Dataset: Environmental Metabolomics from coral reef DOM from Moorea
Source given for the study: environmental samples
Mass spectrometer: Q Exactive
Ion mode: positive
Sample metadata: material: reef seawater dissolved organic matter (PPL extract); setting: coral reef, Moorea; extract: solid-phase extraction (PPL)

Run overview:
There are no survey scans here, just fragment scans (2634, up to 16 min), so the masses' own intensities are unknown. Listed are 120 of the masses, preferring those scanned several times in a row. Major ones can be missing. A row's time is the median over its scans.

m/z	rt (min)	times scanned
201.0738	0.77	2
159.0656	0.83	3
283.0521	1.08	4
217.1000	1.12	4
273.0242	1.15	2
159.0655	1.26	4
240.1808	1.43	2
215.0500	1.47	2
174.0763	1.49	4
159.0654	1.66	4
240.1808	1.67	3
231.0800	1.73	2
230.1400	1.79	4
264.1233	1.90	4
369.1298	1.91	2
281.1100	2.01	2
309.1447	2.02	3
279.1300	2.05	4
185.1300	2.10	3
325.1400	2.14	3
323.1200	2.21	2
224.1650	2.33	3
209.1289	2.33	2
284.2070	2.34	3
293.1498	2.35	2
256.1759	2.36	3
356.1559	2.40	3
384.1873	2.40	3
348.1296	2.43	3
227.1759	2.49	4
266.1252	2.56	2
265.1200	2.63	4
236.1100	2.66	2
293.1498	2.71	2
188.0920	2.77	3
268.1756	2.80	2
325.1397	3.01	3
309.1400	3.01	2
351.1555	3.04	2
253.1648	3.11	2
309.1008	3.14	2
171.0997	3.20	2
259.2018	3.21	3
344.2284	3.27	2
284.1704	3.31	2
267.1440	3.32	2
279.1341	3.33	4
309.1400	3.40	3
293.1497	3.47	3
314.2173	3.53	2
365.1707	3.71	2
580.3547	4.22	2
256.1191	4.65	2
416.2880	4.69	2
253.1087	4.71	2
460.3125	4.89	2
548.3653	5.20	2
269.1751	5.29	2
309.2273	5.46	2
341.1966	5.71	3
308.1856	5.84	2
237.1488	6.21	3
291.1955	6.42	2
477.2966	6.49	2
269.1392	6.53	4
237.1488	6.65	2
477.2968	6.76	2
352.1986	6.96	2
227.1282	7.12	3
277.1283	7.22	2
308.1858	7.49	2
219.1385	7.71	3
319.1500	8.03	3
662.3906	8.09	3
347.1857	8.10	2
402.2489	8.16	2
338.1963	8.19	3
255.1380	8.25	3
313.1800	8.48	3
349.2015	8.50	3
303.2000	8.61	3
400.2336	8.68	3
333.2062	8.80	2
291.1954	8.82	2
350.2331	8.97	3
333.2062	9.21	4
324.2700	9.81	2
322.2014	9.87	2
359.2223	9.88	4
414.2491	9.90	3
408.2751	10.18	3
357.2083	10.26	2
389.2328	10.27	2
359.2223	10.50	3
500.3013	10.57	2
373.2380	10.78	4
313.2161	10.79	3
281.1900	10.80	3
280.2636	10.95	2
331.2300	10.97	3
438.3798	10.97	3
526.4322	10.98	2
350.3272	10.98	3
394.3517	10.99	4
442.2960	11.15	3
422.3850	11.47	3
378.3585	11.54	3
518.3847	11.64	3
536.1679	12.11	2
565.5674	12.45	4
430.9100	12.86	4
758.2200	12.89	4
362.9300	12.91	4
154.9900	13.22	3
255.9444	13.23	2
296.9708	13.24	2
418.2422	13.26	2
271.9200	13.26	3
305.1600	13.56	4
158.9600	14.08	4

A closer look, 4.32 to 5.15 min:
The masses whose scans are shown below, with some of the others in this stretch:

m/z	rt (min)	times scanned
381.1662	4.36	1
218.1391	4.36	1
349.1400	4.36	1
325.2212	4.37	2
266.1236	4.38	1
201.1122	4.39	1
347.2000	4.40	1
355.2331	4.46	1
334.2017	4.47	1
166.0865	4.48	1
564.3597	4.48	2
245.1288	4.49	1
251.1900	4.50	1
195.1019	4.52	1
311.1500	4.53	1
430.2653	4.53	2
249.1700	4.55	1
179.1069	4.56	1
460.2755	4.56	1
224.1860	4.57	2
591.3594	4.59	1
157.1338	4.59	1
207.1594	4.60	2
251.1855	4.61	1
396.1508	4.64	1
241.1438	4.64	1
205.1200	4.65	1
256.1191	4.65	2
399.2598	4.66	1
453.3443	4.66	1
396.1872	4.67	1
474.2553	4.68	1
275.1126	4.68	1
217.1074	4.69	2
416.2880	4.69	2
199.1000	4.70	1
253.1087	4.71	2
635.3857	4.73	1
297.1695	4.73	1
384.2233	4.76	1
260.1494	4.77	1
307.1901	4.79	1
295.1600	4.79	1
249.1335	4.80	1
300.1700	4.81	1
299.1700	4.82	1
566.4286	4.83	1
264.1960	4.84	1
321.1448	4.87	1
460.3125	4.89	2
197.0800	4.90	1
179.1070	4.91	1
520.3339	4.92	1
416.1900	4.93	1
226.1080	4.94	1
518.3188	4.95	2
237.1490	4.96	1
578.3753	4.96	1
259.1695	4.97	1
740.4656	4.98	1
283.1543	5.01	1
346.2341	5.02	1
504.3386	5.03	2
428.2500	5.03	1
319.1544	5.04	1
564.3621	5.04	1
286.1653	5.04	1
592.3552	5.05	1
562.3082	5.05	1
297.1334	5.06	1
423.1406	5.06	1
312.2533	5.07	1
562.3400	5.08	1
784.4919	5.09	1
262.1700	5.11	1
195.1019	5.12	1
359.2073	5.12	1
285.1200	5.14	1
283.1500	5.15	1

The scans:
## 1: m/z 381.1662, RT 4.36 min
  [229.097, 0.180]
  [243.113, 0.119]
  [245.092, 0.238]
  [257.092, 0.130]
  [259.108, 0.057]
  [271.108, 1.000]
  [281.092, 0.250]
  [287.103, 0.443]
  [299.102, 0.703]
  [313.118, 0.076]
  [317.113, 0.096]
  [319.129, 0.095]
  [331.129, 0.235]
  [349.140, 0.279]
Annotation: Ion C18H25N2O7+, likely [M+H]+ of C18H24N2O7; structure open. Estimated probability 0.95.
Fragment ions:
  229.097 C13H13N2O2+
  243.113 C14H15N2O2+
  245.092 C13H13N2O3+
  259.108 C14H15N2O3+
  271.108 C15H15N2O3+
  281.092 C16H13N2O3+
  287.103 C15H15N2O4+
  299.102 C16H15N2O4+
  313.118 C17H17N2O4+
  317.113 C16H17N2O5+
  319.129 C16H19N2O5+ loss of C2H6O2
  331.129 C17H19N2O5+
  349.140 C17H21N2O6+ loss of CH4O

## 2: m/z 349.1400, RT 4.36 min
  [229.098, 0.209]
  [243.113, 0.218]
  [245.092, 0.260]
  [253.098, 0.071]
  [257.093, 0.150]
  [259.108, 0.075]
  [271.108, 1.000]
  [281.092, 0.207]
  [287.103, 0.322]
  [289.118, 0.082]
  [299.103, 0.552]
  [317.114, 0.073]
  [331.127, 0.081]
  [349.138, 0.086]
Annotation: The ion is C17H21N2O6+. Estimated probability 1.00.
Fragment ions:
  229.098 C13H13N2O2+
  243.113 C14H15N2O2+
  245.092 C13H13N2O3+
  253.098 C15H13N2O2+
  257.093 C14H13N2O3+ loss of C3H8O3
  259.108 C14H15N2O3+ loss of C3H6O3
  271.108 C15H15N2O3+ loss of C2H6O3
  281.092 C16H13N2O3+
  287.103 C15H15N2O4+ loss of C2H6O2
  289.118 C15H17N2O4+ loss of C2H4O2
  299.103 C16H15N2O4+
  317.114 C16H17N2O5+ loss of CH4O
  349.138 C17H21N2O6+ (precursor)

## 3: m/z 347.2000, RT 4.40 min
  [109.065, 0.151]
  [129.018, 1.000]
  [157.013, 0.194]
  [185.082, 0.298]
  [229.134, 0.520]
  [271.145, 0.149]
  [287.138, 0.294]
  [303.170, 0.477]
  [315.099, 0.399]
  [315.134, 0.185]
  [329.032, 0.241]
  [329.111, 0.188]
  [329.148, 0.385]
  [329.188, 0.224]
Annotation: Mass differences fit H2O to 329.188. Fragments with one fitting formula: 129.018 C5H5O4+, 109.065 C7H9O+. Formula: undetermined. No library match.

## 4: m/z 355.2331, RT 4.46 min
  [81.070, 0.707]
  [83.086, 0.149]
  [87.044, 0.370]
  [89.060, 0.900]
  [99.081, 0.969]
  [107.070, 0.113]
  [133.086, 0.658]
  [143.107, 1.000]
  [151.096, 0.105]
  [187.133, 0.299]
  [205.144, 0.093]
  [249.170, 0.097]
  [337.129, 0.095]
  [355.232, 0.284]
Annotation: Ion C16H35O8+, likely [M+H]+ of C16H34O8; structure open. Estimated probability 0.95. Likely class: Organooxygen compounds.
Possible structures for C16H34O8 [M+H]+ (probability):
  15% CCC(CO)(COCCOCCO)COCCOCCOCCO (in silico)
  85% not listed
Fragment ions:
  81.070 C6H9+
  83.086 C6H11+
  87.044 C4H7O2+
  89.060 C4H9O2+
  99.081 C6H11O+
  107.070 C4H11O3+
  133.086 C6H13O3+
  143.107 C8H15O2+
  151.096 C6H15O4+
  187.133 C10H19O3+
  205.144 C10H21O4+
  249.170 C12H25O5+
  355.232 C16H35O8+ (precursor)

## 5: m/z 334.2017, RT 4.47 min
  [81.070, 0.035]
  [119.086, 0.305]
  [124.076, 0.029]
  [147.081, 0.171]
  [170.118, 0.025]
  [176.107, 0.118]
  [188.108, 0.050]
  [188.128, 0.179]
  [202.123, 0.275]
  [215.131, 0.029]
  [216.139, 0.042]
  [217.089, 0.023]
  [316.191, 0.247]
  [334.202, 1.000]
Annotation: Ion C19H28NO4+, likely [M+H]+ of C19H27NO4; structure open. Estimated probability 0.78.
Fragment ions:
  81.070 C6H9+
  119.086 C9H11+
  124.076 C7H10NO+
  147.081 C10H11O+
  170.118 C9H16NO2+
  176.107 C11H14NO+
  188.108 C12H14NO+
  188.128 C9H18NO3+
  202.123 C13H16NO+
  216.139 C14H18NO+
  316.191 C19H26NO3+ loss of H2O
  334.202 C19H28NO4+ (precursor)

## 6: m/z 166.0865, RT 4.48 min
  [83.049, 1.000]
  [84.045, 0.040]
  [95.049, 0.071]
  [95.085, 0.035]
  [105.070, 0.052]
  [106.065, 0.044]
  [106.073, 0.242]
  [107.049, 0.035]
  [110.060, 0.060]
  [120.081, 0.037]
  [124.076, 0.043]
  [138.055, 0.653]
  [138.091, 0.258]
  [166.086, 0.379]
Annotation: The ion is C9H12NO2+. Estimated probability 0.98.
Fragment ions:
  83.049 C5H7O+ loss of C4H5NO
  84.045 C4H6NO+ loss of C5H6O
  95.049 C6H7O+ loss of C3H5NO
  105.070 C8H9+ loss of CH3NO2
  106.065 C7H8N+ loss of C2H4O2
  110.060 C6H8NO+ loss of C3H4O
  124.076 C7H10NO+ loss of C2H2O
  138.055 C7H8NO2+ loss of C2H4
  138.091 C8H12NO+ loss of CO
  166.086 C9H12NO2+ (precursor)

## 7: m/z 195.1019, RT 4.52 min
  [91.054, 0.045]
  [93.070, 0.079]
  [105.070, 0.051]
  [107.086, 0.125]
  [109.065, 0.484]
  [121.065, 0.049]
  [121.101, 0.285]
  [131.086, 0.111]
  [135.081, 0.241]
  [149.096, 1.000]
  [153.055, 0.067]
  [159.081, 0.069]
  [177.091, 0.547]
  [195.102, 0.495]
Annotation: The ion is C11H15O3+. Estimated probability 1.00.
Fragment ions:
  91.054 C7H7+
  93.070 C7H9+
  105.070 C8H9+ loss of C3H6O3
  107.086 C8H11+ loss of C3H4O3
  109.065 C7H9O+ loss of C4H6O2
  121.065 C8H9O+ loss of C3H6O2
  121.101 C9H13+ loss of C2H2O3
  135.081 C9H11O+ loss of C2H4O2
  149.096 C10H13O+ loss of CH2O2
  153.055 C8H9O3+ loss of C3H6
  159.081 C11H11O+ loss of 2 H2O
  177.091 C11H13O2+ loss of H2O
  195.102 C11H15O3+ (precursor)

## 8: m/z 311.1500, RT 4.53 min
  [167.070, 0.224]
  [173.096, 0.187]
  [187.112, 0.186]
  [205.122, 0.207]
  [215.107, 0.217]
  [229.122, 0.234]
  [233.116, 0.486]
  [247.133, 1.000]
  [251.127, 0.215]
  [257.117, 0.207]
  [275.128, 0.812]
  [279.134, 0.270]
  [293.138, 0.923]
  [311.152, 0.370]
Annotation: Ion C16H23O6+, likely [M+H]+ of C16H22O6; structure open. Estimated probability 0.94.
Fragment ions:
  167.070 C9H11O3+
  173.096 C12H13O+
  187.112 C13H15O+
  205.122 C13H17O2+
  215.107 C14H15O2+
  229.122 C15H17O2+
  247.133 C15H19O3+ loss of CH2O2 + H2O
  257.117 C16H17O3+ loss of 3 H2O
  275.128 C16H19O4+ loss of 2 H2O
  293.138 C16H21O5+ loss of H2O
  311.152 C16H23O6+ (precursor)

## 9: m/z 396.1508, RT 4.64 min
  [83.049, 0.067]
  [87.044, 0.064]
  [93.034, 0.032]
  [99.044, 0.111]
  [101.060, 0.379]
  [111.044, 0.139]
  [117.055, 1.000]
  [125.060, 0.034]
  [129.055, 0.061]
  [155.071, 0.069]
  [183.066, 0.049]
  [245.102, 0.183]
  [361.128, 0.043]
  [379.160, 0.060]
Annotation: Level 4: C15H26NO11+.
Fragment ions:
  83.049 C5H7O+
  87.044 C4H7O2+
  99.044 C5H7O2+
  101.060 C5H9O2+
  111.044 C6H7O2+
  117.055 C5H9O3+
  129.055 C6H9O3+
  155.071 C8H11O3+
  183.066 C9H11O4+
  245.102 C11H17O6+

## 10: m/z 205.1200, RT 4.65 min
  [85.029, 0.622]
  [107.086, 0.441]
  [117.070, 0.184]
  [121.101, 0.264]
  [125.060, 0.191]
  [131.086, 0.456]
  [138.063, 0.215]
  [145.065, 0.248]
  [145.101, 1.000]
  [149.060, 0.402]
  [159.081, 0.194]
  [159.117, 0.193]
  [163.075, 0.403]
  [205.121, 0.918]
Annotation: Fragments with one fitting formula: 125.060 C7H9O2+, 121.101 C9H13+, 107.086 C8H11+, 85.029 C4H5O2+. Formula: undetermined. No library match.

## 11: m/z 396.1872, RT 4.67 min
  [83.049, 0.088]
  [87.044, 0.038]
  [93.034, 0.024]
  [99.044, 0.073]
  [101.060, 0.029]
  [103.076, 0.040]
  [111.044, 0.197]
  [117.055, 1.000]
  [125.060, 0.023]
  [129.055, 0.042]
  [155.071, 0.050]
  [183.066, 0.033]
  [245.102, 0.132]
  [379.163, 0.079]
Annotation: Ion C16H30NO10+, likely [M+NH4]+ of C16H26O10; structure open. Estimated probability 0.98.
Fragment ions:
  83.049 C5H7O+
  99.044 C5H7O2+
  103.076 C5H11O2+
  111.044 C6H7O2+
  117.055 C5H9O3+
  129.055 C6H9O3+
  155.071 C8H11O3+
  245.102 C11H17O6+

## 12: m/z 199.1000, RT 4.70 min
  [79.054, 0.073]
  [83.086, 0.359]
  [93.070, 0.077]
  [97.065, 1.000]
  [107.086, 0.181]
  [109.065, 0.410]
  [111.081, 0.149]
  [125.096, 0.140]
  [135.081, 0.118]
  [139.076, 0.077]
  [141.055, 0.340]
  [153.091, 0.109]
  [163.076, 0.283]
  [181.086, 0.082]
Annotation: Fragments with one fitting formula: 107.086 C8H11+, 93.070 C7H9+, 83.086 C6H11+, 79.054 C6H7+. Formula: undetermined. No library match.

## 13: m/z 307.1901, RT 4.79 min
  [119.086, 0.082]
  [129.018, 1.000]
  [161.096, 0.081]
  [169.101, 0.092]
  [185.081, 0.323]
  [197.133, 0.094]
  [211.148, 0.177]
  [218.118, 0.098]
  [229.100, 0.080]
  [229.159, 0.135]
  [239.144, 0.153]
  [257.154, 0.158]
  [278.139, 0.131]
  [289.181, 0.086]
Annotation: Best ion formula, uncertain: C18H27O4+. This ion alone may not settle the call. Estimated probability 0.84.
Fragment ions:
  119.086 C9H11+
  129.018 C5H5O4+
  161.096 C11H13O+
  185.081 C9H13O4+
  197.133 C15H17+
  211.148 C16H19+
  229.159 C16H21O+ loss of C2H6O3
  239.144 C17H19O+
  257.154 C17H21O2+
  289.181 C18H25O3+ loss of H2O

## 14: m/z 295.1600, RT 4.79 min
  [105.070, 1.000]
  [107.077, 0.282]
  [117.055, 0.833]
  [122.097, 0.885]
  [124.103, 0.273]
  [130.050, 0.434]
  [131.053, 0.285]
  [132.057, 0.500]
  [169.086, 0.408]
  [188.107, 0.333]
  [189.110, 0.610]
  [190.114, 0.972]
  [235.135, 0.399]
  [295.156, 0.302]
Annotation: Fragments with one fitting formula: 130.050 C5H8NO3+, 122.097 C8H12N+. Formula: undetermined. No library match.

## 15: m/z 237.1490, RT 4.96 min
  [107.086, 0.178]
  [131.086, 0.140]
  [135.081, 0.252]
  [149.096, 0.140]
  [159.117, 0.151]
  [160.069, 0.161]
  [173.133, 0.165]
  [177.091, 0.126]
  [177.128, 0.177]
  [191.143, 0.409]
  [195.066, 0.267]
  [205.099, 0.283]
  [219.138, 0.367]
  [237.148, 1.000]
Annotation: Ion C14H21O3+, likely [M+H]+ of C14H20O3; structure open. Estimated probability 0.88.
Fragment ions:
  107.086 C8H11+
  135.081 C9H11O+
  149.096 C10H13O+ loss of C4H8O2
  159.117 C12H15+ loss of C2H6O3
  173.133 C13H17+ loss of CH2O2 + H2O
  177.091 C11H13O2+ loss of C3H8O
  177.128 C12H17O+ loss of C2H4O2
  191.143 C13H19O+ loss of CH2O2
  219.138 C14H19O2+ loss of H2O
  237.148 C14H21O3+ (precursor)

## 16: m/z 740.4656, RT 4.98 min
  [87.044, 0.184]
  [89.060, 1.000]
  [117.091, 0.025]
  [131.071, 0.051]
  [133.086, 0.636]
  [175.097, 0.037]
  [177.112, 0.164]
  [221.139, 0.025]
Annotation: [M+NH4]+ of C32H66O17, probably HO-PEG16-OH, OCCOCCOCCOCCOCCOCCOCCOCCOCCOCCOCCOCCOCCOCCOCCOCCO. Estimated probability 0.84. Likely class: Organooxygen compounds.
Possible structures for C32H66O17 [M+NH4]+ (probability):
  84% HO-PEG16-OH, OCCOCCOCCOCCOCCOCCOCCOCCOCCOCCOCCOCCOCCOCCOCCOCCO
  16% not listed
Fragment ions:
  87.044 C4H7O2+
  89.060 C4H9O2+
  131.071 C6H11O3+
  133.086 C6H13O3+
  177.112 C8H17O4+

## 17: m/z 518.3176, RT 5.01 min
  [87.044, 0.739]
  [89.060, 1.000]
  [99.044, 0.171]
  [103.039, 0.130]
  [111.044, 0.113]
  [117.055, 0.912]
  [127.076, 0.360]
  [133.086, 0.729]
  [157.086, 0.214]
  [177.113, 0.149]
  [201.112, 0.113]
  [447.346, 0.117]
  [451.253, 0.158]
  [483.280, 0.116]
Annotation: Ion C22H48NO12+, likely [M+NH4]+ of C22H44O12; structure open. Estimated probability 0.89.
Fragment ions:
  87.044 C4H7O2+
  89.060 C4H9O2+
  99.044 C5H7O2+
  103.039 C4H7O3+
  111.044 C6H7O2+
  117.055 C5H9O3+
  127.076 C7H11O2+
  133.086 C6H13O3+
  157.086 C8H13O3+
  177.113 C8H17O4+
  201.112 C10H17O4+
  451.253 C21H39O10+
  483.280 C22H43O11+ loss of H2O + NH3

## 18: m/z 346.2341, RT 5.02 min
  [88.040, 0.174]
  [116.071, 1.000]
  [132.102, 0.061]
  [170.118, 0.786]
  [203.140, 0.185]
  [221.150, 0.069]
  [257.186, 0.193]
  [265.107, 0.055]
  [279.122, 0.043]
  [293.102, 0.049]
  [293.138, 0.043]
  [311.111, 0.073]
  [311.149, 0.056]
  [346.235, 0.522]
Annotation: Best ion formula, uncertain: C16H32N3O5+. Estimated probability 0.52.
Fragment ions:
  88.040 C3H6NO2+
  116.071 C5H10NO2+
  132.102 C6H14NO2+
  170.118 C9H16NO2+
  203.140 C9H19N2O3+
  221.150 C9H21N2O4+
  257.186 C13H25N2O3+ loss of C3H7NO2
  346.235 C16H32N3O5+ (precursor)

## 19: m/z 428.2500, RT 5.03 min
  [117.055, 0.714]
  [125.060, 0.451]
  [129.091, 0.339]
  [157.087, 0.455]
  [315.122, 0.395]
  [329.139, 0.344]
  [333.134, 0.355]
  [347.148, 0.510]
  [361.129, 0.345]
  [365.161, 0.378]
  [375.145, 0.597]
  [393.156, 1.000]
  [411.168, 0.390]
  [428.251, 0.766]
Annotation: Ion C18H38NO10+, likely [M+NH4]+ of C18H34O10; structure open. Much of the strong signal is not assigned to this ion.

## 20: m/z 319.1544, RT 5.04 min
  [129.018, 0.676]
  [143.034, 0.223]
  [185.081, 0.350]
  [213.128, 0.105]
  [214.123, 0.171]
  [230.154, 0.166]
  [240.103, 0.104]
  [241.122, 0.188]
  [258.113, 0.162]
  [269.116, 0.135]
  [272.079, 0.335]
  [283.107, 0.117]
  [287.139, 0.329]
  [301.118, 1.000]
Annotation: The ion is C18H23O5+.

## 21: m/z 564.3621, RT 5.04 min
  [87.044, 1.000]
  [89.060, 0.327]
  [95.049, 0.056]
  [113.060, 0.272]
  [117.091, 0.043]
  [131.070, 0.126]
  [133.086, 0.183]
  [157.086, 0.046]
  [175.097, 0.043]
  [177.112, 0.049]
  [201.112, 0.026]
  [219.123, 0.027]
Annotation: [M+NH4]+ of C24H50O13, probably dodecaethylene glycol, OCCOCCOCCOCCOCCOCCOCCOCCOCCOCCOCCOCCO. Estimated probability 0.86. Likely class: Organooxygen compounds.
Possible structures for C24H50O13 [M+NH4]+ (probability):
  86% dodecaethylene glycol, OCCOCCOCCOCCOCCOCCOCCOCCOCCOCCOCCOCCO
  14% not listed
Fragment ions:
  87.044 C4H7O2+
  89.060 C4H9O2+
  95.049 C6H7O+
  113.060 C6H9O2+
  117.091 C6H13O2+
  131.070 C6H11O3+
  133.086 C6H13O3+
  157.086 C8H13O3+
  175.097 C8H15O4+
  177.112 C8H17O4+

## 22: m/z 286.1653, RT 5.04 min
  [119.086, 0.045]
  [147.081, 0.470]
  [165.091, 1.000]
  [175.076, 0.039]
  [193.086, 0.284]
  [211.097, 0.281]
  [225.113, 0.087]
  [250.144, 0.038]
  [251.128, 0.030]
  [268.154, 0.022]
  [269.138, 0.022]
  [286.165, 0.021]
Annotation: The ion is C14H24NO5+. Estimated probability 1.00.
Fragment ions:
  119.086 C9H11+
  147.081 C10H11O+
  165.091 C10H13O2+
  193.086 C11H13O3+
  211.097 C11H15O4+ loss of C3H9NO
  225.113 C12H17O4+ loss of C2H7NO
  286.165 C14H24NO5+ (precursor)

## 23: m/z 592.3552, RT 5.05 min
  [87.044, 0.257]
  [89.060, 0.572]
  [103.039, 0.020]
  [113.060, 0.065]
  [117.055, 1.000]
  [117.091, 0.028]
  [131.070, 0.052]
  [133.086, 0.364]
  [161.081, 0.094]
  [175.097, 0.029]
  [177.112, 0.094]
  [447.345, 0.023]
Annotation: [M+NH4]+ of C25H50O14, probably COC(=O)COCCOCCOCCOCCOCCOCCOCCOCCOCCOCCOCCO. Estimated probability 0.73. Likely class: Carboxylic acids and derivatives.
Possible structures for C25H50O14 [M+NH4]+ (probability):
  73% COC(=O)COCCOCCOCCOCCOCCOCCOCCOCCOCCOCCOCCO
  27% not listed
Fragment ions:
  87.044 C4H7O2+
  89.060 C4H9O2+
  113.060 C6H9O2+
  117.055 C5H9O3+
  131.070 C6H11O3+
  133.086 C6H13O3+
  161.081 C7H13O4+
  177.112 C8H17O4+

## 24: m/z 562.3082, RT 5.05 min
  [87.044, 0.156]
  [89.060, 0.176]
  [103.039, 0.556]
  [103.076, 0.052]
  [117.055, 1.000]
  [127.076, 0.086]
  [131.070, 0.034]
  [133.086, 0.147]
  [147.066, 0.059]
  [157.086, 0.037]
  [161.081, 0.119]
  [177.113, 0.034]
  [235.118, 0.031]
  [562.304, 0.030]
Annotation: [M+NH4]+ of C23H44O14; best candidate, uncertain: COC(=O)COCCOCCOCCOCCOCCOCCOCCOCCOCCOCC(=O)O. Estimated probability 0.62. Likely class: Carboxylic acids and derivatives.
Possible structures for C23H44O14 [M+NH4]+ (probability):
  62% COC(=O)COCCOCCOCCOCCOCCOCCOCCOCCOCCOCC(=O)O
  38% not listed
Fragment ions:
  87.044 C4H7O2+
  89.060 C4H9O2+
  103.039 C4H7O3+
  103.076 C5H11O2+
  117.055 C5H9O3+
  127.076 C7H11O2+
  133.086 C6H13O3+
  147.066 C6H11O4+
  161.081 C7H13O4+
  562.304 C23H48NO14+ (precursor)

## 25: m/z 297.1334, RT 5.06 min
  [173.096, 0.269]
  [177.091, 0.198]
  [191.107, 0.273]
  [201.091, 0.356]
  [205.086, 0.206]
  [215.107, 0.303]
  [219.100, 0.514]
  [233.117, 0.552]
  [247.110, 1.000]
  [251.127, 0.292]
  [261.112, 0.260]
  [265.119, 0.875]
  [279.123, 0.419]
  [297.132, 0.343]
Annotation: Reads as calcium adduct ion (CaC9H25N2O6+). Estimated probability 0.53.

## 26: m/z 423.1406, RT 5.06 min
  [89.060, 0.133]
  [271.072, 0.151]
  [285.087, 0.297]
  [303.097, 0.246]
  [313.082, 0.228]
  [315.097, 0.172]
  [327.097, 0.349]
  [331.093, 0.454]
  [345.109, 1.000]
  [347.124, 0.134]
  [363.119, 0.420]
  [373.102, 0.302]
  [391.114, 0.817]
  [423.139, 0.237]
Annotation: Ion C19H23N2O9+, likely [M+H]+ of C19H22N2O9; structure open. Estimated probability 0.75.
Fragment ions:
  89.060 C4H9O2+
  271.072 C14H11N2O4+
  285.087 C15H13N2O4+
  303.097 C15H15N2O5+
  313.082 C16H13N2O5+
  315.097 C16H15N2O5+
  327.097 C17H15N2O5+
  331.093 C16H15N2O6+ loss of C3H8O3
  345.109 C17H17N2O6+ loss of C2H6O3
  347.124 C17H19N2O6+ loss of C2H4O3
  363.119 C17H19N2O7+ loss of C2H4O2
  391.114 C18H19N2O8+ loss of CH4O
  423.139 C19H23N2O9+ (precursor)

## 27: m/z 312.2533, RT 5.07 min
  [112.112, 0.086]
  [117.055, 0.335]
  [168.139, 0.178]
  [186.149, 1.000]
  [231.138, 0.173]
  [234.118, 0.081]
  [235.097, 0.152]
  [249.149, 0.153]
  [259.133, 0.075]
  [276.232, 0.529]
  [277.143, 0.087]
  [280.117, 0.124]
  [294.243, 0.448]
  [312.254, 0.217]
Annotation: Ion C18H34NO3+, likely [M+H]+ of C18H33NO3; structure open. This scan alone may not settle the call. Estimated probability 0.72.
Fragment ions:
  112.112 C7H14N+
  117.055 C5H9O3+
  168.139 C10H18NO+
  186.149 C10H20NO2+
  276.232 C18H30NO+ loss of 2 H2O
  294.243 C18H32NO2+ loss of H2O
  312.254 C18H34NO3+ (precursor)

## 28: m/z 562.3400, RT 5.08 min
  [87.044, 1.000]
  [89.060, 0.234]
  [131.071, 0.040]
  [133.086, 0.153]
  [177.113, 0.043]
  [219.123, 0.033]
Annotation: Fragments with one fitting formula: 133.086 C6H13O3+, 89.060 C4H9O2+, 87.044 C4H7O2+. Possible markers: 133.086 (polyethylene glycol unit), 89.060 (polyethylene glycol unit). Candidate ion formulas, none certain: C31H48NO8+, score 0.17. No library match.

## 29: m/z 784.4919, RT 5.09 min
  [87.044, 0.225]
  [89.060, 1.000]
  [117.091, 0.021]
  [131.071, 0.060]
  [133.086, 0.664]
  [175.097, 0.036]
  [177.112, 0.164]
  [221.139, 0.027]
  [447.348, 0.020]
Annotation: [M+NH4]+ of C34H70O18, probably HO-PEG17-OH, OCCOCCOCCOCCOCCOCCOCCOCCOCCOCCOCCOCCOCCOCCOCCOCCOCCO. Estimated probability 0.87. Likely class: Organooxygen compounds.
Possible structures for C34H70O18 [M+NH4]+ (probability):
  87% HO-PEG17-OH, OCCOCCOCCOCCOCCOCCOCCOCCOCCOCCOCCOCCOCCOCCOCCOCCOCCO
  13% not listed
Fragment ions:
  87.044 C4H7O2+
  89.060 C4H9O2+
  131.071 C6H11O3+
  133.086 C6H13O3+
  177.112 C8H17O4+

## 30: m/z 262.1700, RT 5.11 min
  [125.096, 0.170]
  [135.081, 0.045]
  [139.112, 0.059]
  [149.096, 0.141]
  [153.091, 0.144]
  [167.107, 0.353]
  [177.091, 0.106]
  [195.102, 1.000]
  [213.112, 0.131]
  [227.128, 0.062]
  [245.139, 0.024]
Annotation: Fragments with one fitting formula: 139.112 C9H15O+, 125.096 C8H13O+. Formula: undetermined. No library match.

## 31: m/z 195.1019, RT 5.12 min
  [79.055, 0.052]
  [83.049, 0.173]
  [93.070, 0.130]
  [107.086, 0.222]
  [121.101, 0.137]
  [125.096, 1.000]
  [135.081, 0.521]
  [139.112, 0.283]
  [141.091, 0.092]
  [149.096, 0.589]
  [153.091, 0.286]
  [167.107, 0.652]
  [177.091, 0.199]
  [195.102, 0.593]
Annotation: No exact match. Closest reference: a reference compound, CC1(C)C2CCC1(C(=O)O)C(=O)C2 ([M+H-H2O]+ 165.0910), shifted by +30.0106 (+CH2O). (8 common, 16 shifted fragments) That gives C11H15O3+. Treat the relationship as a lead only.
Fragment ions:
  79.055 C6H7+
  83.049 C5H7O+
  93.070 C7H9+
  107.086 C8H11+ loss of C3H4O3
  121.101 C9H13+ loss of C2H2O3
  125.096 C8H13O+ loss of C3H2O2
  135.081 C9H11O+ loss of C2H4O2
  139.112 C9H15O+ loss of C2O2
  149.096 C10H13O+ loss of CH2O2
  153.091 C9H13O2+ loss of C2H2O
  167.107 C10H15O2+ loss of CO
  177.091 C11H13O2+ loss of H2O
  195.102 C11H15O3+ (precursor)

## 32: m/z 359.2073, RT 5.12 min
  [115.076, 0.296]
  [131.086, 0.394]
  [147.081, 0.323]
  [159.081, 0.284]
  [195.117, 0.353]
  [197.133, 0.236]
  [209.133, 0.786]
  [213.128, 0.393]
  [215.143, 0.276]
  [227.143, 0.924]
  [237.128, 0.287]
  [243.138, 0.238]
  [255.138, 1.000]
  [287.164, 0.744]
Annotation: Best ion formula, uncertain: C18H31O7+. Estimated probability 0.56.
Fragment ions:
  115.076 C6H11O2+
  147.081 C10H11O+
  159.081 C11H11O+
  195.117 C15H15+
  197.133 C15H17+
  209.133 C16H17+
  213.128 C15H17O+
  215.143 C15H19O+
  227.143 C16H19O+
  243.138 C16H19O2+
  255.138 C17H19O2+
  287.164 C18H23O3+

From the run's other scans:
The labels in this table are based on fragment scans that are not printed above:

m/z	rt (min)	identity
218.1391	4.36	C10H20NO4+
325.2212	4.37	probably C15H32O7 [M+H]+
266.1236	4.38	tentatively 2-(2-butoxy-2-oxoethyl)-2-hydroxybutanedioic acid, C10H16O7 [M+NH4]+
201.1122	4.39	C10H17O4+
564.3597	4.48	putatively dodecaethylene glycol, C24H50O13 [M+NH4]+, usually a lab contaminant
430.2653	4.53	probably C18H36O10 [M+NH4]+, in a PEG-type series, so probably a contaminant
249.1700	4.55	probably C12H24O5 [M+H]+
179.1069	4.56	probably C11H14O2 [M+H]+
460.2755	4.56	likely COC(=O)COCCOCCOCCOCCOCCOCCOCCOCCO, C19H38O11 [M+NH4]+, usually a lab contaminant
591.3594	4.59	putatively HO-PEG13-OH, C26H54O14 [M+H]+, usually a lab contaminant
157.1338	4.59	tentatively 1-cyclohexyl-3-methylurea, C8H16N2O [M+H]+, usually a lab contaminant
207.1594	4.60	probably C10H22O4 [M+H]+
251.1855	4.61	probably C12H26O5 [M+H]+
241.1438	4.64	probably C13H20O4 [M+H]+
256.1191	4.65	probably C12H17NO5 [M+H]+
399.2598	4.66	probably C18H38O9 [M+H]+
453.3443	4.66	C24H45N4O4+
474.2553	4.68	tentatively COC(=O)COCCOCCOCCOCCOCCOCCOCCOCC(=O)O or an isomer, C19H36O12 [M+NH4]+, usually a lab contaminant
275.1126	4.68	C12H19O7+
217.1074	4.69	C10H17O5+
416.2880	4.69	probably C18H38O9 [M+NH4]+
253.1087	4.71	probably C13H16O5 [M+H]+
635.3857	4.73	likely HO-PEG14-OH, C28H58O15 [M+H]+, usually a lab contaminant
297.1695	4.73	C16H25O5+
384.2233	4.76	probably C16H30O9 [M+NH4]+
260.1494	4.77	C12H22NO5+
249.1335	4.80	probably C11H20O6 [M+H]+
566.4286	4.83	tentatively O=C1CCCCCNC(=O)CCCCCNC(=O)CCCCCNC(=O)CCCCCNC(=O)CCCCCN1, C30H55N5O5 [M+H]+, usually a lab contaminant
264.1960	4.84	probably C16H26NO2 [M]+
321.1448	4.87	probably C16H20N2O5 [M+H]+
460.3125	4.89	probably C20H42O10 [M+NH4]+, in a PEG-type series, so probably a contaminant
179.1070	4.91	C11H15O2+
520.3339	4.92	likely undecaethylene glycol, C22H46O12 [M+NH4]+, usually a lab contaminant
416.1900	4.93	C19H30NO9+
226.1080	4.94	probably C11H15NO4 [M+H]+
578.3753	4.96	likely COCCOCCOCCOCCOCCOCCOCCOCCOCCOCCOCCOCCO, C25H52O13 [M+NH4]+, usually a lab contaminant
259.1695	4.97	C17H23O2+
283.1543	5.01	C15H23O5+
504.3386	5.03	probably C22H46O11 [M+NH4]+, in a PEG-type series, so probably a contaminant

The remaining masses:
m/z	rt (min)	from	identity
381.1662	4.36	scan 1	probably C18H24N2O7 [M+H]+
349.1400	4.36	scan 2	C17H21N2O6+
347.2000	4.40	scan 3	unassigned
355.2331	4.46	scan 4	probably C16H34O8 [M+H]+
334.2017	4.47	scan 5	probably C19H27NO4 [M+H]+
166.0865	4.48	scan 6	C9H12NO2+
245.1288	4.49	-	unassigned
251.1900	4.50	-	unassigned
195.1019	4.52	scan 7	C11H15O3+
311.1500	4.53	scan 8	probably C16H22O6 [M+H]+
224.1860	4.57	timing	probably [M+NH4]+ of the molecule that gives 207.1594 (C10H22O4)
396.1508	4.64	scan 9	C15H26NO11+
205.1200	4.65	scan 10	unassigned
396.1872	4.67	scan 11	probably C16H26O10 [M+NH4]+
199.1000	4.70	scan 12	unassigned
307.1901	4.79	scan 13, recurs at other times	tentatively C18H27O4+ (perhaps background, or a peak's tail)
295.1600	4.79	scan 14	unassigned
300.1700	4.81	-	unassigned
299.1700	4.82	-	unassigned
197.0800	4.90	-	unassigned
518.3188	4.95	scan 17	probably C22H44O12 [M+NH4]+
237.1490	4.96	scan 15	probably C14H20O3 [M+H]+
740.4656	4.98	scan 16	likely HO-PEG16-OH, C32H66O17 [M+NH4]+, usually a lab contaminant
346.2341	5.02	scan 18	tentatively C16H32N3O5+
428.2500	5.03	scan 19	probably C18H34O10 [M+NH4]+ (the spectrum may be mixed)
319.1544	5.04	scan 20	probably C18H23O5+
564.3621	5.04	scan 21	likely dodecaethylene glycol, C24H50O13 [M+NH4]+, usually a lab contaminant
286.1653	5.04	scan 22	C14H24NO5+
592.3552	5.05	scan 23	likely COC(=O)COCCOCCOCCOCCOCCOCCOCCOCCOCCOCCOCCO, C25H50O14 [M+NH4]+, usually a lab contaminant
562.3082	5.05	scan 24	tentatively COC(=O)COCCOCCOCCOCCOCCOCCOCCOCCOCCOCC(=O)O, C23H44O14 [M+NH4]+, usually a lab contaminant
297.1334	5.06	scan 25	probably a calcium adduct ion
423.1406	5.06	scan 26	probably C19H22N2O9 [M+H]+
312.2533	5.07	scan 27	probably C18H33NO3 [M+H]+
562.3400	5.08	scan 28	unassigned
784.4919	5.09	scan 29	likely HO-PEG17-OH, C34H70O18 [M+NH4]+, usually a lab contaminant
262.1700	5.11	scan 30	unassigned
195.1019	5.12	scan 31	C11H15O3+
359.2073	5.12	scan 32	tentatively C18H31O7+
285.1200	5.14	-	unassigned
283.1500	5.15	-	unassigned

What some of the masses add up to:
- At 4.60 min, 2 masses probably come from one molecule, C10H22O4: 207.1594 [M+H]+ and 224.1860 [M+NH4]+.